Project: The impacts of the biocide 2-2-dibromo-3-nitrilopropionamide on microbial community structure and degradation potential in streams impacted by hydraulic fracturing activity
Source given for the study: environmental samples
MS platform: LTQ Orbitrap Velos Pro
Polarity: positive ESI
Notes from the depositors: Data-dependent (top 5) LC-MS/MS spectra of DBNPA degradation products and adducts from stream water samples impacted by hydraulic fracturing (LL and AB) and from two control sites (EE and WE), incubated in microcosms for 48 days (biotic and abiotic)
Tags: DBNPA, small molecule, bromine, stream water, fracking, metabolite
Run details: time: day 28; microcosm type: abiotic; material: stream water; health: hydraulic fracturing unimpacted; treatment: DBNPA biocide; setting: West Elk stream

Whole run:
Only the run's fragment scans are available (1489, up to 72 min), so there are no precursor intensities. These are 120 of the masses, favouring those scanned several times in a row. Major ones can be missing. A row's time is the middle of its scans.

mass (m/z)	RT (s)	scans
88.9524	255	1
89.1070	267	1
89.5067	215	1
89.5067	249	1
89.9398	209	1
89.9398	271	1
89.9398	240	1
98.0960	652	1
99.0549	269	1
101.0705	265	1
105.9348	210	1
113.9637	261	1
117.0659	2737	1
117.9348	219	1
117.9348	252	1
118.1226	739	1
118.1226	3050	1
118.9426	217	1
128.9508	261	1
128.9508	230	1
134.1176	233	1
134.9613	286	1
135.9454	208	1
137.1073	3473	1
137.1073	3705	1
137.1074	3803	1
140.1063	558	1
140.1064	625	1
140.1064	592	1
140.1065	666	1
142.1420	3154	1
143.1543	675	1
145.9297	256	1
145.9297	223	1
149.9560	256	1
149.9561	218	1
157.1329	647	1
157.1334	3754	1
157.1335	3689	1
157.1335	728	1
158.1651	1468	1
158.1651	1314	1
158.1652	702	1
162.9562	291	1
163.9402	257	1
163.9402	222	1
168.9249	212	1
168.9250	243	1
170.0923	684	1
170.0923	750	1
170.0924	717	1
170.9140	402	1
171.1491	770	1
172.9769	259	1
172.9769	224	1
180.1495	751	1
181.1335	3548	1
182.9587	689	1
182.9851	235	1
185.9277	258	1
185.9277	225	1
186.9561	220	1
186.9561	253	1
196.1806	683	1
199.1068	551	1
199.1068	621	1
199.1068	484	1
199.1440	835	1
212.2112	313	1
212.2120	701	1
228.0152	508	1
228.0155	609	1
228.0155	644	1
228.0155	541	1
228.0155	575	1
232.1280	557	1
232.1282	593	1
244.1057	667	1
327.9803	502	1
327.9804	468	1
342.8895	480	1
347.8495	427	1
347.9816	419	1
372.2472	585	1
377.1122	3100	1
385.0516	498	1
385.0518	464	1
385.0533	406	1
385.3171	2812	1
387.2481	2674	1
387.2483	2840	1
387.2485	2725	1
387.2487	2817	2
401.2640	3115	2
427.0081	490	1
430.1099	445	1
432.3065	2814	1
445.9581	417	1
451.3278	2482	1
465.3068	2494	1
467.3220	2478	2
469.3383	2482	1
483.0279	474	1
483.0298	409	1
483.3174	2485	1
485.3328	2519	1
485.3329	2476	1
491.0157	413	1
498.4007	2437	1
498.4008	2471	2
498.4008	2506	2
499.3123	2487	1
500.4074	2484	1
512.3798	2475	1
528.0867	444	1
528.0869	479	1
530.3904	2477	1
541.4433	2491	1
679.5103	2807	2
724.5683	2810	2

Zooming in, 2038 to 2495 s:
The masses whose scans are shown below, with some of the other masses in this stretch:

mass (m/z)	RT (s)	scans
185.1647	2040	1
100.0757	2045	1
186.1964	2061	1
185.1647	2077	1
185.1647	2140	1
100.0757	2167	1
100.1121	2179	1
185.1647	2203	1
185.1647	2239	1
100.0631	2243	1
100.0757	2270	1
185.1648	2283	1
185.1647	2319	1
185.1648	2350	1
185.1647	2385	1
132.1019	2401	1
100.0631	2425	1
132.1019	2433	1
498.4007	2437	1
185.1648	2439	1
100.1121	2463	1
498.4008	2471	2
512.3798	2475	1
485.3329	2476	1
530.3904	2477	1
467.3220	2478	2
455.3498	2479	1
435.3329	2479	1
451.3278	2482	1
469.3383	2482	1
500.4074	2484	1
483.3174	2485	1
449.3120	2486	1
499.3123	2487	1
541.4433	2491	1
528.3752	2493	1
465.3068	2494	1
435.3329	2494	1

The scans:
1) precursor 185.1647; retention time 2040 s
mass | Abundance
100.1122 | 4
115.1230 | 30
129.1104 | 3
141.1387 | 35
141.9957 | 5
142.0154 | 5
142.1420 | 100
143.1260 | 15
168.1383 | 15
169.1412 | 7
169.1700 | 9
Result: The ion is C10H21N2O+. Some main peaks are unassigned, so the spectrum may be mixed.

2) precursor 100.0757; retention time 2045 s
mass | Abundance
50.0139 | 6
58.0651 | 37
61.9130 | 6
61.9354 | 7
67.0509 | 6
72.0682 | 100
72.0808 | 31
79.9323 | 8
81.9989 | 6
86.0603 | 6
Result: The ion is C5H10NO+. Some main peaks are unassigned, so the spectrum may be mixed.

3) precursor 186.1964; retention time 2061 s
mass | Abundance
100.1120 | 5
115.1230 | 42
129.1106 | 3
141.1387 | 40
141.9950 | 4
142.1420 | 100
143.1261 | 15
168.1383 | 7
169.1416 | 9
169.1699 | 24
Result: The ion is C10H24N3+. Another ion of the same compound would help confirm this. Some main peaks are unassigned, so the spectrum may be mixed.

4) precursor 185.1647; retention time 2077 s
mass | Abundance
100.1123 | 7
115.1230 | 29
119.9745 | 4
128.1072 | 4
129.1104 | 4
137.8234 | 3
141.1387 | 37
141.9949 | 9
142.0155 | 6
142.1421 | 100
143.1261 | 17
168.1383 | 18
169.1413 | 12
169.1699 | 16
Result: The ion is C10H21N2O+. Some main peaks are unassigned, so the spectrum may be mixed.

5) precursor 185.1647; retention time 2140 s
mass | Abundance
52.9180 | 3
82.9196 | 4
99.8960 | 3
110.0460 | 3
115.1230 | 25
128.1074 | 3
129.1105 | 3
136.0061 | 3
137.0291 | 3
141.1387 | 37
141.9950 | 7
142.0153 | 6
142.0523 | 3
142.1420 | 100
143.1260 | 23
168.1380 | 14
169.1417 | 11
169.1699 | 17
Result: The ion is C10H21N2O+. Some main peaks are unassigned, so the spectrum may be mixed.

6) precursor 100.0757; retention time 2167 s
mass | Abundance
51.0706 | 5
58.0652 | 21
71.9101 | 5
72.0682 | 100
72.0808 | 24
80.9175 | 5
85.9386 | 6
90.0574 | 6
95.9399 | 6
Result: The ion is C5H10NO+. Some main peaks are unassigned, so the spectrum may be mixed.

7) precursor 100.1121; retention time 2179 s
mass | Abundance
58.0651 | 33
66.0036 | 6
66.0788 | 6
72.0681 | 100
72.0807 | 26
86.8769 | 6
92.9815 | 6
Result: C6H14N+; most likely C6H13N as [M+H]+. No structure assigned. Some main peaks are unassigned, so the spectrum may be mixed.

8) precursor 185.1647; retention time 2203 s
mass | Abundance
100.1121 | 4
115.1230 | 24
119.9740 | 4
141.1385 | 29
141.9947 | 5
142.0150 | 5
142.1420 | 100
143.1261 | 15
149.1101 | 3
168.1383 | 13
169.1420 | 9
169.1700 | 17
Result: The ion is C10H21N2O+. Some main peaks are unassigned, so the spectrum may be mixed.

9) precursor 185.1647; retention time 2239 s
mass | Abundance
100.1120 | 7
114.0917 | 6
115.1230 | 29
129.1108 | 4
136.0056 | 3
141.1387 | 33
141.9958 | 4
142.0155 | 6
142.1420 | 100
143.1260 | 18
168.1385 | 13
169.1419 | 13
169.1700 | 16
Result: The ion is C10H21N2O+. Some main peaks are unassigned, so the spectrum may be mixed.

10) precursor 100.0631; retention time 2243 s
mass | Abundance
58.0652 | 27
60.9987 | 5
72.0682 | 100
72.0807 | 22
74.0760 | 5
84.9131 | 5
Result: Precursor loses CO to 72.0682. Fragments with one fitting formula: 58.0652 C3H8N+.

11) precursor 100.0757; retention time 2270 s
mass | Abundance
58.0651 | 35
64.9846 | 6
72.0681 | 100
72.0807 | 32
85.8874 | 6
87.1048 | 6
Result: The ion is C5H10NO+. Some main peaks are unassigned, so the spectrum may be mixed.

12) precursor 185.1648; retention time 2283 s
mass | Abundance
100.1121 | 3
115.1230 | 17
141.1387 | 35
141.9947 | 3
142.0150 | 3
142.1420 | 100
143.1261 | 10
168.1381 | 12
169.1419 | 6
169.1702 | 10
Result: The ion is C10H21N2O+. Some main peaks are unassigned, so the spectrum may be mixed.

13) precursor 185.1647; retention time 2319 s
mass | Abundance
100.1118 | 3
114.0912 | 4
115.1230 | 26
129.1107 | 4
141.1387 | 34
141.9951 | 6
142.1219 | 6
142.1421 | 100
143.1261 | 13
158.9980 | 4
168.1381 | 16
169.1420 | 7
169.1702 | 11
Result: The ion is C10H21N2O+. Some main peaks are unassigned, so the spectrum may be mixed.

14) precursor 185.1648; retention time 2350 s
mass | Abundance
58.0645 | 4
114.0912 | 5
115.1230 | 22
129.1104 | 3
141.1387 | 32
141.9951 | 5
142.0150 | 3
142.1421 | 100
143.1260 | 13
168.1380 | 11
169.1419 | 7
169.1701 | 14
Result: The ion is C10H21N2O+. Some main peaks are unassigned, so the spectrum may be mixed.

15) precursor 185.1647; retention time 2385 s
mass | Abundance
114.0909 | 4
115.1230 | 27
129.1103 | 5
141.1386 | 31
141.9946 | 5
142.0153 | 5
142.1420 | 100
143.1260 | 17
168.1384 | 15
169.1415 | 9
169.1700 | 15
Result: The ion is C10H21N2O+. Some main peaks are unassigned, so the spectrum may be mixed.

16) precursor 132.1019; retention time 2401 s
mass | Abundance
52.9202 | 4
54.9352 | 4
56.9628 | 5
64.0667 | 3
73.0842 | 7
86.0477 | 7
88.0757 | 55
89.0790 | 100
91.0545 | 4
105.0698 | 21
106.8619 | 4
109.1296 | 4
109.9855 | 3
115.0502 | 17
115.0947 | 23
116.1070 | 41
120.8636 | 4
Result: C6H14NO2+; most likely C6H13NO2 as [M+H]+. No structure assigned. Some main peaks are unassigned, so the spectrum may be mixed.

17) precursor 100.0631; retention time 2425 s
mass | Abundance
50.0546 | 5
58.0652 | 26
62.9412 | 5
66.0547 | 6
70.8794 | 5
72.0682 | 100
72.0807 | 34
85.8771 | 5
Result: Precursor loses CO to 72.0682. Fragments with one fitting formula: 58.0652 C3H8N+.

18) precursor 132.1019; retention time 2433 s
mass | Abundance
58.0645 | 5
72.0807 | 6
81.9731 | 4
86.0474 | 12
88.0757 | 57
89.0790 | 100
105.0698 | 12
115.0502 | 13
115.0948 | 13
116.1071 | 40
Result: C6H14NO2+; most likely C6H13NO2 as [M+H]+. No structure assigned. Some main peaks are unassigned, so the spectrum may be mixed.

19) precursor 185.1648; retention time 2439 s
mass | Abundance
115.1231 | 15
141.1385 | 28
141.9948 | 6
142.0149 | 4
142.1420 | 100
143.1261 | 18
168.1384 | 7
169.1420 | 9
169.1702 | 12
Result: The ion is C10H21N2O+. Some main peaks are unassigned, so the spectrum may be mixed.

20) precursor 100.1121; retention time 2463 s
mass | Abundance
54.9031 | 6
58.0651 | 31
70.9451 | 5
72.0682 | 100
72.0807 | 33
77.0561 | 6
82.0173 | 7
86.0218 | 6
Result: C6H14N+; most likely C6H13N as [M+H]+. No structure assigned. Some main peaks are unassigned, so the spectrum may be mixed.

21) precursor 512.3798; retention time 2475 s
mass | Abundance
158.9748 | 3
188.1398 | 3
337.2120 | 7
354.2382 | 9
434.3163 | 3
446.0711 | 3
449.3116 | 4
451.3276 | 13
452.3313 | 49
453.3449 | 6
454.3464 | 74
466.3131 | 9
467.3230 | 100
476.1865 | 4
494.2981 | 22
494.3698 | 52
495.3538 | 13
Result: Best ion formula, uncertain: C26H50N5O5+. This scan alone may not settle the call. Confidence 0.78.
Assigned peaks: 337.2120 C18H29N2O4+ | 354.2382 C18H32N3O4+ | 449.3116 C24H41N4O4+ | 451.3276 C24H43N4O4+ loss of C2H7NO | 453.3449 C24H45N4O4+ loss of C2H5NO | 467.3230 C24H43N4O5+ loss of C2H7N | 494.3698 C26H48N5O4+ loss of H2O | 495.3538 C26H47N4O5+ loss of NH3

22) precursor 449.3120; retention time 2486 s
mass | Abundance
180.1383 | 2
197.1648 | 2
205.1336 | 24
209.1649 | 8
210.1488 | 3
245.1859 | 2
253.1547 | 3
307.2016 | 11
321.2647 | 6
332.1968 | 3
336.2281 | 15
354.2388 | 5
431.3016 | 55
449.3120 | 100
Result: Best ion formula, uncertain: C24H41N4O4+. Confidence 0.87.
Assigned peaks: 180.1383 C11H18NO+ | 205.1336 C12H17N2O+ | 209.1649 C12H21N2O+ | 210.1488 C12H20NO2+ | 245.1859 C12H25N2O3+ | 253.1547 C13H21N2O3+ | 307.2016 C17H27N2O3+ | 321.2647 C18H33N4O+ | 332.1968 C18H26N3O3+ | 336.2281 C18H30N3O3+ | 354.2388 C18H32N3O4+ loss of C6H9N | 431.3016 C24H39N4O3+ loss of H2O | 449.3120 precursor

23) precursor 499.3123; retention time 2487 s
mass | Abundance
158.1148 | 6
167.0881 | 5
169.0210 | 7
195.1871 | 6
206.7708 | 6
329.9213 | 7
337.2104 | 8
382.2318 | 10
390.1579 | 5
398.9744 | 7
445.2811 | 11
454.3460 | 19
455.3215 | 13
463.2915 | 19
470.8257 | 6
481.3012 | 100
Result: Formula candidates: C24H43N4O7+ 0.25. Precursor loses H2O to 481.3012, 2 H2O to 463.2915, CO2 to 455.3215, 3 H2O to 445.2811.

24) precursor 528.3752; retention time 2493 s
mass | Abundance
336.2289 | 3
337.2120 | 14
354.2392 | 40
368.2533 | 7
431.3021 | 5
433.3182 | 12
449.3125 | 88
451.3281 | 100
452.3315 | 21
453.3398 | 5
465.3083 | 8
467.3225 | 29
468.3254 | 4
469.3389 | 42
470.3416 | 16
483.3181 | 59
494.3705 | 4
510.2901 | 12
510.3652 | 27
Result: Precursor loses H2O to 510.3652, C2H7N to 483.3181.

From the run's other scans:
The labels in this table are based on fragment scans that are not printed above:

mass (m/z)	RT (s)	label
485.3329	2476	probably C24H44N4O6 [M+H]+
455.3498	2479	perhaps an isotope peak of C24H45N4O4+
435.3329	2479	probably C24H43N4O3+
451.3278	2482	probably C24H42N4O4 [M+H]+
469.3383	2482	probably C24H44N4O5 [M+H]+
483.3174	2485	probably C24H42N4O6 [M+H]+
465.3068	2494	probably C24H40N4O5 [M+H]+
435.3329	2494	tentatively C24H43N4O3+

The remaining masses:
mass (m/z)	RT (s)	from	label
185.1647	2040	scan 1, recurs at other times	probably C10H21N2O+ (the spectrum may be mixed) (perhaps background, or a peak's tail)
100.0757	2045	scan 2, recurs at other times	probably C5H10NO+ (the spectrum may be mixed) (perhaps background, or a peak's tail)
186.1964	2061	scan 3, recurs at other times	probably C10H24N3+ (the spectrum may be mixed) (perhaps background, or a peak's tail)
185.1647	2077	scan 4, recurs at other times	probably C10H21N2O+ (the spectrum may be mixed) (perhaps background, or a peak's tail)
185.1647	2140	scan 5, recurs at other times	probably C10H21N2O+ (the spectrum may be mixed) (perhaps background, or a peak's tail)
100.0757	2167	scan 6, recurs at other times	probably C5H10NO+ (the spectrum may be mixed) (perhaps background, or a peak's tail)
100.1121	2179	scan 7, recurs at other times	probably C6H13N [M+H]+ (the spectrum may be mixed) (perhaps background, or a peak's tail)
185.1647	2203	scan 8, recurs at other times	probably C10H21N2O+ (the spectrum may be mixed) (perhaps background, or a peak's tail)
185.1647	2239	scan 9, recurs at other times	probably C10H21N2O+ (the spectrum may be mixed) (perhaps background, or a peak's tail)
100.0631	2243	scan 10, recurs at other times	unknown (perhaps background, or a peak's tail)
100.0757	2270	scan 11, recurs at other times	probably C5H10NO+ (the spectrum may be mixed) (perhaps background, or a peak's tail)
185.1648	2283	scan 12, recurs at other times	probably C10H21N2O+ (the spectrum may be mixed) (perhaps background, or a peak's tail)
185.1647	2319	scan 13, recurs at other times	probably C10H21N2O+ (the spectrum may be mixed) (perhaps background, or a peak's tail)
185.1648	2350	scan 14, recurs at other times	probably C10H21N2O+ (the spectrum may be mixed) (perhaps background, or a peak's tail)
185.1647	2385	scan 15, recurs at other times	probably C10H21N2O+ (the spectrum may be mixed) (perhaps background, or a peak's tail)
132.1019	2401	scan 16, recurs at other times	probably C6H13NO2 [M+H]+ (the spectrum may be mixed) (perhaps background, or a peak's tail)
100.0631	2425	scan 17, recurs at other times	unknown (perhaps background, or a peak's tail)
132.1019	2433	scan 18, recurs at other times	probably C6H13NO2 [M+H]+ (the spectrum may be mixed) (perhaps background, or a peak's tail)
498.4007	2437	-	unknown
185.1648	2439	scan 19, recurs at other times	probably C10H21N2O+ (the spectrum may be mixed) (perhaps background, or a peak's tail)
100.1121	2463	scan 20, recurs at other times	probably C6H13N [M+H]+ (the spectrum may be mixed) (perhaps background, or a peak's tail)
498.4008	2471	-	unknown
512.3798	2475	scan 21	tentatively C26H50N5O5+
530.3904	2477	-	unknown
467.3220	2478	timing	probably [M+H-H2O]+ of the molecule that gives 485.3329 (C24H44N4O6)
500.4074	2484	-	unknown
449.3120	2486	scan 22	tentatively C24H41N4O4+
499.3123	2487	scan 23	unknown
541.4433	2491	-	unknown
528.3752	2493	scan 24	unknown

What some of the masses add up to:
- At 2476 s, 2 masses probably come from one molecule, C24H44N4O6: 485.3329 [M+H]+ and 467.3220 [M+H-H2O]+.